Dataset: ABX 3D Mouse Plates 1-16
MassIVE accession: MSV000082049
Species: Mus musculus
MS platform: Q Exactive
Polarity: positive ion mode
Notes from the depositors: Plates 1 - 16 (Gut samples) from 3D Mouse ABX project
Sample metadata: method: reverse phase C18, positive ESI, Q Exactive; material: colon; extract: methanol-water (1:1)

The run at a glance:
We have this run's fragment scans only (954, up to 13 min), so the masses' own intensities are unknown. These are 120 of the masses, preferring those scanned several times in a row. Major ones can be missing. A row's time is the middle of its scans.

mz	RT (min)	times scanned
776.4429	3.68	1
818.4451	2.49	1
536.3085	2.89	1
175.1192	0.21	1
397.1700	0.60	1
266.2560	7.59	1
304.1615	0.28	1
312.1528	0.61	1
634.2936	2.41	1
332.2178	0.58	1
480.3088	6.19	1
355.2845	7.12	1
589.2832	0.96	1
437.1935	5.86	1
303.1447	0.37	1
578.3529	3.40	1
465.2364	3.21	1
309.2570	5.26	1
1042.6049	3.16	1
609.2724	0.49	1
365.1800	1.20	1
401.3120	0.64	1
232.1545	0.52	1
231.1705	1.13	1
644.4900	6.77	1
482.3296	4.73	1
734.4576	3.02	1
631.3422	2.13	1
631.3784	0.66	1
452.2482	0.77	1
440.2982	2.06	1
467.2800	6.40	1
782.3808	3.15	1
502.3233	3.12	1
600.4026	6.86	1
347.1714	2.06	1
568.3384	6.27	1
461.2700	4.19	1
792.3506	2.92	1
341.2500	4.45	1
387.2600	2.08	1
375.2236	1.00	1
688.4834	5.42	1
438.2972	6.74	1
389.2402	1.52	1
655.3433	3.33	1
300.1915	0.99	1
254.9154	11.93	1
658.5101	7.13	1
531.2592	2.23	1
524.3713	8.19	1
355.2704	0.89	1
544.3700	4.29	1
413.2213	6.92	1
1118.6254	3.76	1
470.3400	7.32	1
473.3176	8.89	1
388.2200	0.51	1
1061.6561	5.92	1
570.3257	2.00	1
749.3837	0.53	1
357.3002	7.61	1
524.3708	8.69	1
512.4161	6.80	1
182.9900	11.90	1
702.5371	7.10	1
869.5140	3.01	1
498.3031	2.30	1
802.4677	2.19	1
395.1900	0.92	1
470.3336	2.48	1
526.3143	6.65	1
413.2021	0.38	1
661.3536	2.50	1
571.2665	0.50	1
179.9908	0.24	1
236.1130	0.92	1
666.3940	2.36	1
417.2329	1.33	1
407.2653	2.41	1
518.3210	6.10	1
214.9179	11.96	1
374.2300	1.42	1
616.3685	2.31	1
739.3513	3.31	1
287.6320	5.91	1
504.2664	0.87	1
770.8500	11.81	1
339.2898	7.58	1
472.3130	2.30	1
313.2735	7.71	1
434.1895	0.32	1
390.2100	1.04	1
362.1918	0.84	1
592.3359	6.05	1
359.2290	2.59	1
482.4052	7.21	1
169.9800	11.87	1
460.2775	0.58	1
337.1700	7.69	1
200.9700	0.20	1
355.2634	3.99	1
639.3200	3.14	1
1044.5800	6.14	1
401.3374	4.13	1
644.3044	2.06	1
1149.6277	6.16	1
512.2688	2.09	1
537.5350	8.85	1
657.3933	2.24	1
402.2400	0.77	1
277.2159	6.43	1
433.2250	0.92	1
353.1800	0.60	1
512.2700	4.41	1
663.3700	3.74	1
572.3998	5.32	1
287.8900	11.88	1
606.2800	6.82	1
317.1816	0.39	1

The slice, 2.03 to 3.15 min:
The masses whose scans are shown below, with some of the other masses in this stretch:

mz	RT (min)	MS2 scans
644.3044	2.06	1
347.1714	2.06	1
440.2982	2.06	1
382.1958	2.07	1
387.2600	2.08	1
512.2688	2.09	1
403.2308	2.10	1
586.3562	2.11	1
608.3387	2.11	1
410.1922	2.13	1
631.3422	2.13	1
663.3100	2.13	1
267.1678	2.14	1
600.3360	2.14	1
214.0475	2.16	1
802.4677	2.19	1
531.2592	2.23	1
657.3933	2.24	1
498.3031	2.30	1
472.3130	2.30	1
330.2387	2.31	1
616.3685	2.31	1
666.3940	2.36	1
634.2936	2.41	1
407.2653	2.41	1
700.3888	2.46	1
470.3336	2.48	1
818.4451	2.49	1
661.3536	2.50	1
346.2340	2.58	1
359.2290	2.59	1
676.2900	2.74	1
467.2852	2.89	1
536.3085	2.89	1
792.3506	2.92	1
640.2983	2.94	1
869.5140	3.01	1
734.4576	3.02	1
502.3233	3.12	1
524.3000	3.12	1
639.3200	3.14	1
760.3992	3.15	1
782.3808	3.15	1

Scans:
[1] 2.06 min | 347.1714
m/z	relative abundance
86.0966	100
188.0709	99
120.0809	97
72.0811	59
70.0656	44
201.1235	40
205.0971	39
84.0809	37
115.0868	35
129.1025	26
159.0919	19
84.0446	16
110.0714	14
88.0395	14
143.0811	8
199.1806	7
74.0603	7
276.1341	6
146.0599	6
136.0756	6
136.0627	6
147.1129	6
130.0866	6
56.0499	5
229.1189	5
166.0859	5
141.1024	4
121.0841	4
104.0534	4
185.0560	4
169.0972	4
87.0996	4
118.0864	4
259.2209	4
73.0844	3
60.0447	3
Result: Tentatively CC(N)C(=O)NC(C)C(=O)NC(Cc1c[nH]c2ccccc12)C(=O)O or a related isomer (C17H22N4O4, [M+H]+). A better scan would help confirm this. Estimated probability 0.56.
Peak assignments: 276.1341 C14H18N3O3+ (loss of C3H5NO) | 229.1189 C10H17N2O4+ | 205.0971 C11H13N2O2+ | 201.1235 C9H17N2O3+ | 188.0709 C11H10NO2+ | 166.0859 C9H12NO2+ | 159.0919 C10H11N2+ | 147.1129 C6H15N2O2+ | 146.0599 C9H8NO+ | 143.0811 C6H11N2O2+ | 141.1024 C7H13N2O+ | 136.0756 C8H10NO+ | 130.0866 C6H12NO2+ | 120.0809 C8H10N+ | 115.0868 C5H11N2O+ | 110.0714 C5H8N3+ | 88.0395 C3H6NO2+ | 86.0966 C5H12N+ | 84.0809 C5H10N+ | 84.0446 C4H6NO+ | 74.0603 C3H8NO+ | 72.0811 C4H10N+ | 70.0656 C4H8N+ | 56.0499 C3H6N+

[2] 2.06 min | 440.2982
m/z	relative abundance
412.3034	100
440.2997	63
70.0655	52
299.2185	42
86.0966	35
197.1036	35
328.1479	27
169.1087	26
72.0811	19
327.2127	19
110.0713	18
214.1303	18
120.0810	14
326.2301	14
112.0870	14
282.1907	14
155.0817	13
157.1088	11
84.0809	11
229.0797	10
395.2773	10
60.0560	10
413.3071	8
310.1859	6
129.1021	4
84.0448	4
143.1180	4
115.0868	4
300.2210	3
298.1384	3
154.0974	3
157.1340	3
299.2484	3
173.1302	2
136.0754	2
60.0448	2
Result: Ion formula probably C20H38N7O4+. This ion alone may not settle the call. Estimated probability 0.65.
Peak assignments: 440.2997 C20H38N7O4+ (precursor) | 412.3034 C19H38N7O3+ (loss of CO) | 395.2773 C19H35N6O3+ (loss of CH3NO) | 326.2301 C14H28N7O2+ | 299.2185 C13H27N6O2+ | 214.1303 C8H16N5O2+ | 197.1036 C8H13N4O2+ | 169.1087 C7H13N4O+ | 157.1088 C6H13N4O+ | 155.0817 C7H11N2O2+ | 120.0810 C8H10N+ | 112.0870 C5H10N3+ | 110.0713 C5H8N3+ | 86.0966 C5H12N+ | 84.0809 C5H10N+ | 72.0811 C4H10N+ | 70.0655 C4H8N+

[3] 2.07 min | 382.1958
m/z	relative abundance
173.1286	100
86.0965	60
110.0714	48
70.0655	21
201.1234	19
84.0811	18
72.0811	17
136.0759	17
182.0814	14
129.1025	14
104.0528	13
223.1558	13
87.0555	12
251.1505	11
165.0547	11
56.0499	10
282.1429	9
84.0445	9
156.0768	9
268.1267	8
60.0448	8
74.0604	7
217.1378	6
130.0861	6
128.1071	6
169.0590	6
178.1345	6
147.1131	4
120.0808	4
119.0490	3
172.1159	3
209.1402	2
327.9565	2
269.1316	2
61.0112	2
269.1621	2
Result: C18H28N3O6+; most likely C18H27N3O6 as [M+H]+. No structure assigned. Estimated probability 0.97.
Peak assignments: 201.1234 C9H17N2O3+ | 182.0814 C9H12NO3+ | 178.1345 C10H16N3+ | 173.1286 C8H17N2O2+ | 165.0547 C9H9O3+ | 156.0768 C6H10N3O2+ | 136.0759 C8H10NO+ | 130.0861 C6H12NO2+ | 128.1071 C7H14NO+ | 110.0714 C5H8N3+ | 87.0555 C3H7N2O+ | 86.0965 C5H12N+ | 84.0811 C5H10N+ | 84.0445 C4H6NO+ | 74.0604 C3H8NO+ | 72.0811 C4H10N+ | 70.0655 C4H8N+ | 60.0448 C2H6NO+ | 56.0499 C3H6N+

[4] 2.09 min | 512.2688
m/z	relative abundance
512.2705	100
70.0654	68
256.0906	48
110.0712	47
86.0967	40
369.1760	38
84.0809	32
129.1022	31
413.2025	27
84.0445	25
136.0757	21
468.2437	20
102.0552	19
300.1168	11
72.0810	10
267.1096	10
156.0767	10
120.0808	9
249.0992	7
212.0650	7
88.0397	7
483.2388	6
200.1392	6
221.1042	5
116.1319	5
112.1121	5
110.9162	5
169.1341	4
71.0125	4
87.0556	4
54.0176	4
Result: Ion formula probably C21H39N5NaO8+. Estimated probability 0.69.
Peak assignments: 512.2705 C21H39N5NaO8+ (precursor) | 468.2437 C19H35N5NaO7+ (loss of C2H4O) | 300.1168 C10H19N3NaO6+ | 267.1096 C11H15N4O4+ | 256.0906 C8H15N3NaO5+ | 212.0650 C6H11N3NaO4+ | 200.1392 C9H18N3O2+ | 169.1341 C9H17N2O+ | 156.0767 C6H10N3O2+ | 136.0757 C8H10NO+ | 120.0808 C8H10N+ | 112.1121 C7H14N+ | 110.0712 C5H8N3+ | 102.0552 C4H8NO2+ | 88.0397 C3H6NO2+ | 87.0556 C3H7N2O+ | 86.0967 C5H12N+ | 84.0809 C5H10N+ | 84.0445 C4H6NO+ | 72.0810 C4H10N+ | 71.0125 C3H3O2+ | 70.0654 C4H8N+

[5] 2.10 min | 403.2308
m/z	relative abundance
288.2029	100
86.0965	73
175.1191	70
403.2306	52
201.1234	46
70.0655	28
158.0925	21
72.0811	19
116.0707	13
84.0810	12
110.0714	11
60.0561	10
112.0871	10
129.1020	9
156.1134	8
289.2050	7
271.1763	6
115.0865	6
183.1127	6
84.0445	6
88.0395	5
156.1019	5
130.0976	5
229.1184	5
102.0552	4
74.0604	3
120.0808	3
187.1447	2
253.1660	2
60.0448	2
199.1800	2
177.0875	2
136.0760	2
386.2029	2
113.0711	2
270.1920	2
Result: C16H31N6O6+; most likely C16H30N6O6 as [M+H]+. No structure assigned. Estimated probability 0.98.
Peak assignments: 403.2306 C16H31N6O6+ (precursor) | 288.2029 C12H26N5O3+ | 271.1763 C12H23N4O3+ | 229.1184 C10H17N2O4+ | 201.1234 C9H17N2O3+ | 183.1127 C9H15N2O2+ | 175.1191 C6H15N4O2+ | 158.0925 C6H12N3O2+ | 156.1134 C7H14N3O+ | 156.1019 C8H14NO2+ | 130.0976 C5H12N3O+ | 116.0707 C5H10NO2+ | 115.0865 C5H11N2O+ | 112.0871 C5H10N3+ | 110.0714 C5H8N3+ | 102.0552 C4H8NO2+ | 88.0395 C3H6NO2+ | 86.0965 C5H12N+ | 84.0810 C5H10N+ | 84.0445 C4H6NO+ | 72.0811 C4H10N+ | 70.0655 C4H8N+

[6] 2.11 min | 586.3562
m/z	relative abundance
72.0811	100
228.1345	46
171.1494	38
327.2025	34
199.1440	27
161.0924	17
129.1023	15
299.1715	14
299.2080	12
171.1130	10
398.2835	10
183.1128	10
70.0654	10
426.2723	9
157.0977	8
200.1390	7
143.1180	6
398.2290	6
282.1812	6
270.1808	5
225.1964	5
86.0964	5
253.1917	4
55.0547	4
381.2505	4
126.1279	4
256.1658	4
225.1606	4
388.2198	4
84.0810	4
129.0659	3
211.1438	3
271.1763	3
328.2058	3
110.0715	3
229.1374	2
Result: C26H48N7O8+; most likely C26H47N7O8 as [M+H]+. No structure assigned. Estimated probability 0.71.
Peak assignments: 426.2723 C20H36N5O5+ | 398.2290 C19H32N3O6+ | 299.2080 C14H27N4O3+ | 282.1812 C14H24N3O3+ | 270.1808 C13H24N3O3+ | 253.1917 C14H25N2O2+ | 228.1345 C10H18N3O3+ | 225.1964 C13H25N2O+ | 200.1390 C9H18N3O2+ | 199.1440 C10H19N2O2+ | 183.1128 C9H15N2O2+ | 171.1494 C9H19N2O+ | 171.1130 C8H15N2O2+ | 161.0924 C6H13N2O3+ | 157.0977 C7H13N2O2+ | 143.1180 C7H15N2O+ | 86.0964 C5H12N+ | 72.0811 C4H10N+ | 70.0654 C4H8N+

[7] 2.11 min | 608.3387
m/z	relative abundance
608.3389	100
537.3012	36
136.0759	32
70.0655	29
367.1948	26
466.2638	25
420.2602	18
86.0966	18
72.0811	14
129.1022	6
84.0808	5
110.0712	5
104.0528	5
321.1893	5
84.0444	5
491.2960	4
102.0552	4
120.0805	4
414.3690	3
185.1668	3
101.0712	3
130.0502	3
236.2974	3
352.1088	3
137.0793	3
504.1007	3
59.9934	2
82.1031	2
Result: Appears at about the same time as scan 6, and together they fit one molecule, C26H47N7O8, as [M+H]+ there and [M+Na]+ here. The ion is then C26H47N7NaO8+.
Peak assignments: 608.3389 C26H47N7NaO8+ (precursor) | 537.3012 C23H42N6NaO7+ (loss of C3H5NO) | 491.2960 C22H40N6NaO5+ | 136.0759 C8H10NO+ | 130.0502 C5H8NO3+ | 120.0805 C8H10N+ | 110.0712 C5H8N3+ | 102.0552 C4H8NO2+ | 101.0712 C4H9N2O+ | 86.0966 C5H12N+ | 84.0808 C5H10N+ | 84.0444 C4H6NO+ | 72.0811 C4H10N+ | 70.0655 C4H8N+

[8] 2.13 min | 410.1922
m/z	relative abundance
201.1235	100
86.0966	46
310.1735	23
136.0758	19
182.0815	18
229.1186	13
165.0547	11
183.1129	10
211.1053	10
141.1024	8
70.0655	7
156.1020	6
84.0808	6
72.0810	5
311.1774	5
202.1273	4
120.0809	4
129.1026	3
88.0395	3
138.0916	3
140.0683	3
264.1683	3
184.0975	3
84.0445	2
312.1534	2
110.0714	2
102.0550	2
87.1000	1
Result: Tentatively Asp-Ile-Tyr, CCC(C)C(NC(=O)C(N)CC(=O)O)C(=O)NC(Cc1ccc(O)cc1)C(=O)O or a related isomer (C19H27N3O7, [M+H]+). Estimated probability 0.52. Class: Polypeptides.
Peak assignments: 229.1186 C10H17N2O4+ | 201.1235 C9H17N2O3+ | 183.1129 C9H15N2O2+ | 182.0815 C9H12NO3+ | 165.0547 C9H9O3+ | 156.1020 C8H14NO2+ | 141.1024 C7H13N2O+ | 136.0758 C8H10NO+ | 86.0966 C5H12N+ | 84.0808 C5H10N+ | 72.0810 C4H10N+ | 70.0655 C4H8N+
Chance of each structure for C19H27N3O7 [M+H]+: Asp-Ile-Tyr, CCC(C)C(NC(=O)C(N)CC(=O)O)C(=O)NC(Cc1ccc(O)cc1)C(=O)O (0.32) | Asp-Leu-Tyr, CC(C)CC(NC(=O)C(N)CC(=O)O)C(=O)NC(Cc1ccc(O)cc1)C(=O)O (0.08) | not listed (0.60)

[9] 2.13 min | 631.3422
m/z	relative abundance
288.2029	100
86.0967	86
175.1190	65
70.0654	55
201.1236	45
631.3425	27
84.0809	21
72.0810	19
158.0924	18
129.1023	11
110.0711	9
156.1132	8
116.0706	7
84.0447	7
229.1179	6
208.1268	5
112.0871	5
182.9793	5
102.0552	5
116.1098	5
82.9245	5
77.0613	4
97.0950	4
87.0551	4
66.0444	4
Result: Composition C26H47N8O10+; not identified further. Estimated probability 0.95.
Peak assignments: 631.3425 C26H47N8O10+ (precursor) | 288.2029 C12H26N5O3+ | 229.1179 C10H17N2O4+ | 201.1236 C9H17N2O3+ | 175.1190 C6H15N4O2+ | 158.0924 C6H12N3O2+ | 156.1132 C7H14N3O+ | 116.0706 C5H10NO2+ | 112.0871 C5H10N3+ | 110.0711 C5H8N3+ | 102.0552 C4H8NO2+ | 87.0551 C3H7N2O+ | 86.0967 C5H12N+ | 84.0809 C5H10N+ | 84.0447 C4H6NO+ | 72.0810 C4H10N+ | 70.0654 C4H8N+

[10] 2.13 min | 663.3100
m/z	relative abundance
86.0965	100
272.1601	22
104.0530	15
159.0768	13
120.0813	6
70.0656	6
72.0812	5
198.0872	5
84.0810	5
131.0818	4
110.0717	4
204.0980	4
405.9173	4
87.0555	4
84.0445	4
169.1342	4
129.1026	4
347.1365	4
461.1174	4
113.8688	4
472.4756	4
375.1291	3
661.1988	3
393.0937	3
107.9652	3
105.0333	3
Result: Ion formula probably C29H43N8O10+. This ion alone may not settle the call. Estimated probability 0.77.
Peak assignments: 272.1601 C12H22N3O4+ | 204.0980 C7H14N3O4+ | 198.0872 C8H12N3O3+ | 169.1342 C9H17N2O+ | 159.0768 C6H11N2O3+ | 131.0818 C5H11N2O2+ | 120.0813 C8H10N+ | 110.0717 C5H8N3+ | 87.0555 C3H7N2O+ | 86.0965 C5H12N+ | 84.0810 C5H10N+ | 84.0445 C4H6NO+ | 72.0812 C4H10N+ | 70.0656 C4H8N+

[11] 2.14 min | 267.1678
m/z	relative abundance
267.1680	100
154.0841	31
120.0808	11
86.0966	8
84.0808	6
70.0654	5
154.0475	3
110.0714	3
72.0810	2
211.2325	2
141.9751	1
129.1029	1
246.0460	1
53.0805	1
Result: C12H24N2NaO3+; most likely C12H24N2O3 as [M+Na]+. No structure assigned. Estimated probability 0.92.
Peak assignments: 267.1680 C12H24N2NaO3+ (precursor) | 154.0841 C6H13NNaO2+ | 154.0475 C5H9NNaO3+ | 120.0808 C8H10N+ | 86.0966 C5H12N+ | 84.0808 C5H10N+ | 72.0810 C4H10N+ | 70.0654 C4H8N+
Chance of each structure for C12H24N2O3 [M+Na]+: Isoleucylisoleucine, CCC(C)C(N)C(=O)NC(C(=O)O)C(C)CC (0.06) | H-Ile-Leu-OH, CCC(C)C(N)C(=O)NC(CC(C)C)C(=O)O (0.04) | Leucylleucine, CC(C)CC(N)C(=O)NC(CC(C)C)C(=O)O (0.04) | not listed (0.86)

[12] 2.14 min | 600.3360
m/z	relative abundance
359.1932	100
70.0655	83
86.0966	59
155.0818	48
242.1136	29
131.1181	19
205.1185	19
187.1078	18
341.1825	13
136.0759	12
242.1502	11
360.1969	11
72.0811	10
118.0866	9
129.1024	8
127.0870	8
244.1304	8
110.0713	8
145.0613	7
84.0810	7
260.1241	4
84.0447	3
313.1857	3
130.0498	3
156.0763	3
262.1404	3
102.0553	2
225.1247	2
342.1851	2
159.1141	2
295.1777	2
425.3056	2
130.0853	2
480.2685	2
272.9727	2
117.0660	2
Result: C26H46N7O9+; most likely C26H45N7O9 as [M+H]+. No structure assigned. Estimated probability 0.78.
Peak assignments: 359.1932 C15H27N4O6+ | 341.1825 C15H25N4O5+ | 260.1241 C10H18N3O5+ | 242.1502 C11H20N3O3+ | 242.1136 C10H16N3O4+ | 205.1185 C8H17N2O4+ | 187.1078 C8H15N2O3+ | 155.0818 C7H11N2O2+ | 145.0613 C5H9N2O3+ | 136.0759 C8H10NO+ | 131.1181 C6H15N2O+ | 127.0870 C6H11N2O+ | 118.0866 C5H12NO2+ | 110.0713 C5H8N3+ | 86.0966 C5H12N+ | 84.0810 C5H10N+ | 72.0811 C4H10N+ | 70.0655 C4H8N+

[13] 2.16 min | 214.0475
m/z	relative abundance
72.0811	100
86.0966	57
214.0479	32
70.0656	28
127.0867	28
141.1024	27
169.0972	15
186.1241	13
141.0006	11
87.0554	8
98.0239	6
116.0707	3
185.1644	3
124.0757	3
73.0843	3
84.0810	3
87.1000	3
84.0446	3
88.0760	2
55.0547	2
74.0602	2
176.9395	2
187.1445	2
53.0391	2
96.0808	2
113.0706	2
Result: Composition C10H9NNaO3+; not identified further. This ion alone may not settle the call. Much of the strong signal is not assigned to this ion.

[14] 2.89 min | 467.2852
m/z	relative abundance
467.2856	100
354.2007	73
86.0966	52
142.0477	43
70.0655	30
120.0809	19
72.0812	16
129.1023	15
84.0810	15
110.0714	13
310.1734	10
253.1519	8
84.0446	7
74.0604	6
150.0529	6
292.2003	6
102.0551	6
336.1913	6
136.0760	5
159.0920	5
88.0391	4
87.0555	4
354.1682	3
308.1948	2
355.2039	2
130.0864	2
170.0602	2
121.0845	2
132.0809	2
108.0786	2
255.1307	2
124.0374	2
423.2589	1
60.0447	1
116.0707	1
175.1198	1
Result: C21H40N4NaO6+; most likely C21H40N4O6 as [M+Na]+. No structure assigned. Estimated probability 0.90.
Peak assignments: 467.2856 C21H40N4NaO6+ (precursor) | 354.2007 C15H29N3NaO5+ | 310.1734 C13H25N3NaO4+ | 292.2003 C14H27N3NaO2+ | 159.0920 C10H11N2+ | 150.0529 C6H9NNaO2+ | 142.0477 C4H9NNaO3+ | 136.0760 C8H10NO+ | 120.0809 C8H10N+ | 110.0714 C5H8N3+ | 102.0551 C4H8NO2+ | 88.0391 C3H6NO2+ | 87.0555 C3H7N2O+ | 86.0966 C5H12N+ | 84.0810 C5H10N+ | 84.0446 C4H6NO+ | 74.0604 C3H8NO+ | 72.0812 C4H10N+ | 70.0655 C4H8N+

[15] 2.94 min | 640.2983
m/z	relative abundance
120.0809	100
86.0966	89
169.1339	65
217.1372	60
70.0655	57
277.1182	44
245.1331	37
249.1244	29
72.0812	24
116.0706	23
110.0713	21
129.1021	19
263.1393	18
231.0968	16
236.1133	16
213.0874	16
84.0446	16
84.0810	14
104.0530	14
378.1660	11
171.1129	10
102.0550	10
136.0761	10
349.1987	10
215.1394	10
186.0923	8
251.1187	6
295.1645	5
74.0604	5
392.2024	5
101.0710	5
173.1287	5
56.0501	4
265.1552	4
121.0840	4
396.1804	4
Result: C29H46N5O9S+; most likely C29H45N5O9S as [M+H]+. No structure assigned. Estimated probability 0.94.
Peak assignments: 392.2024 C16H30N3O8+ | 277.1182 C14H17N2O4+ | 265.1552 C14H21N2O3+ | 263.1393 C14H19N2O3+ | 251.1187 C16H15N2O+ | 249.1244 C13H17N2O3+ | 245.1331 C19H17+ | 236.1133 C9H18NO6+ | 217.1372 C10H21N2OS+ | 215.1394 C10H19N2O3+ | 213.0874 C9H13N2O4+ | 186.0923 C12H12NO+ | 173.1287 C8H17N2O2+ | 171.1129 C8H15N2O2+ | 169.1339 C9H17N2O+ | 136.0761 C8H10NO+ | 120.0809 C8H10N+ | 116.0706 C5H10NO2+ | 110.0713 C5H8N3+ | 104.0530 C4H10NS+ | 102.0550 C4H8NO2+ | 101.0710 C4H9N2O+ | 86.0966 C5H12N+ | 84.0810 C5H10N+ | 84.0446 C4H6NO+ | 74.0604 C3H8NO+ | 72.0812 C4H10N+ | 70.0655 C4H8N+ | 56.0501 C3H6N+

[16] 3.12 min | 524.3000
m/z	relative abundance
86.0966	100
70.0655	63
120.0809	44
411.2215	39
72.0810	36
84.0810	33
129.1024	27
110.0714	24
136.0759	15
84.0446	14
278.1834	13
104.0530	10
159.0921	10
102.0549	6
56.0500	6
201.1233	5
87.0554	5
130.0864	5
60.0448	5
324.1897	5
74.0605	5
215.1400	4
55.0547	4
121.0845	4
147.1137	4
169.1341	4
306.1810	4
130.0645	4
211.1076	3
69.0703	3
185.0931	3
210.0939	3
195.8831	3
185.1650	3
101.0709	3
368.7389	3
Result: By mass alone: 159.0921 C10H11N2+, 136.0759 C8H10NO+, 130.0864 C6H12NO2+, 120.0809 C8H10N+, 110.0714 C5H8N3+, 102.0549 C4H8NO2+, 87.0554 C3H7N2O+, 86.0966 C5H12N+, 84.0810 C5H10N+, 84.0446 C4H6NO+, 72.0810 C4H10N+, 70.0655 C4H8N+, 60.0448 C2H6NO+, 56.0500 C3H6N+. Possible markers: 136.0759 (tyrosine immonium), 120.0809 (phenylalanine immonium), 110.0714 (histidine immonium). No confident formula. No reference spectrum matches.

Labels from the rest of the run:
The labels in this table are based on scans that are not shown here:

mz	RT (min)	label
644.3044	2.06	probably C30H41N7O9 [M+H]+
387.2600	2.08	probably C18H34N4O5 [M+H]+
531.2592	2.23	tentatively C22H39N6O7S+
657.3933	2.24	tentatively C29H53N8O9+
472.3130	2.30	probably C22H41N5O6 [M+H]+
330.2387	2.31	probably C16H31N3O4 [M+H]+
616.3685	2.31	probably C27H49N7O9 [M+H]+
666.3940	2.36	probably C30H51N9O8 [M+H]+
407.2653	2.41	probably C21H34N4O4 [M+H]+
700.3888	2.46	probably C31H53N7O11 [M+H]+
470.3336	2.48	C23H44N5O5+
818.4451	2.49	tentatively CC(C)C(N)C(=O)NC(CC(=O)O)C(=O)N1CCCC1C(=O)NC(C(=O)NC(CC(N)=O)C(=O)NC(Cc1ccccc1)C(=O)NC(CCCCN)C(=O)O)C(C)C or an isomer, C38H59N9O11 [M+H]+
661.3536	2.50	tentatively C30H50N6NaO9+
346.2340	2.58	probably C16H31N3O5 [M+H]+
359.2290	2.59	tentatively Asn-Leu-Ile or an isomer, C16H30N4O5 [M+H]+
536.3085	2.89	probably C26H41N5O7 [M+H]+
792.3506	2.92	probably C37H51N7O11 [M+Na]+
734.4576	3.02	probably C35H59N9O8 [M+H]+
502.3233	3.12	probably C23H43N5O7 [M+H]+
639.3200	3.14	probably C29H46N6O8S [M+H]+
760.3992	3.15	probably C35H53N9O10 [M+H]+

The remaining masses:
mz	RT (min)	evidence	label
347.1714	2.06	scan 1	tentatively CC(N)C(=O)NC(C)C(=O)NC(Cc1c[nH]c2ccccc12)C(=O)O or an isomer, C17H22N4O4 [M+H]+
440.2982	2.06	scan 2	tentatively C20H38N7O4+
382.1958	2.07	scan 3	probably C18H27N3O6 [M+H]+
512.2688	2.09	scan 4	tentatively C21H39N5NaO8+
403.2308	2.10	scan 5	probably C16H30N6O6 [M+H]+
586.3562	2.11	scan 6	probably C26H47N7O8 [M+H]+
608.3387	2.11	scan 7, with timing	probably [M+Na]+ of the molecule that gives 586.3562 (C26H47N7O8)
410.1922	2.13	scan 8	tentatively Asp-Ile-Tyr or an isomer, C19H27N3O7 [M+H]+
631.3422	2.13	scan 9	C26H47N8O10+
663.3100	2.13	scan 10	tentatively C29H43N8O10+
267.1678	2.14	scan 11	probably C12H24N2O3 [M+Na]+
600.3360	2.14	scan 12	probably C26H45N7O9 [M+H]+
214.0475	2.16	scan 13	probably C10H9NNaO3+ (the spectrum may be mixed)
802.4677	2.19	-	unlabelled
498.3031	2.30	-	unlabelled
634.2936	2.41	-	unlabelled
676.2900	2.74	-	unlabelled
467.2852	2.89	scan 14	probably C21H40N4O6 [M+Na]+
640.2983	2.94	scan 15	probably C29H45N5O9S [M+H]+
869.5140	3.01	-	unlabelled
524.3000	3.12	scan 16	unlabelled
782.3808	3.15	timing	probably [M+Na]+ of the molecule that gives 760.3992 (C35H53N9O10)

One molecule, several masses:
- At 2.11 min, 2 masses probably come from one molecule, C26H47N7O8: 586.3562 [M+H]+ and 608.3387 [M+Na]+.
- At 3.15 min, 2 masses probably come from one molecule, C35H53N9O10: 760.3992 [M+H]+ and 782.3808 [M+Na]+.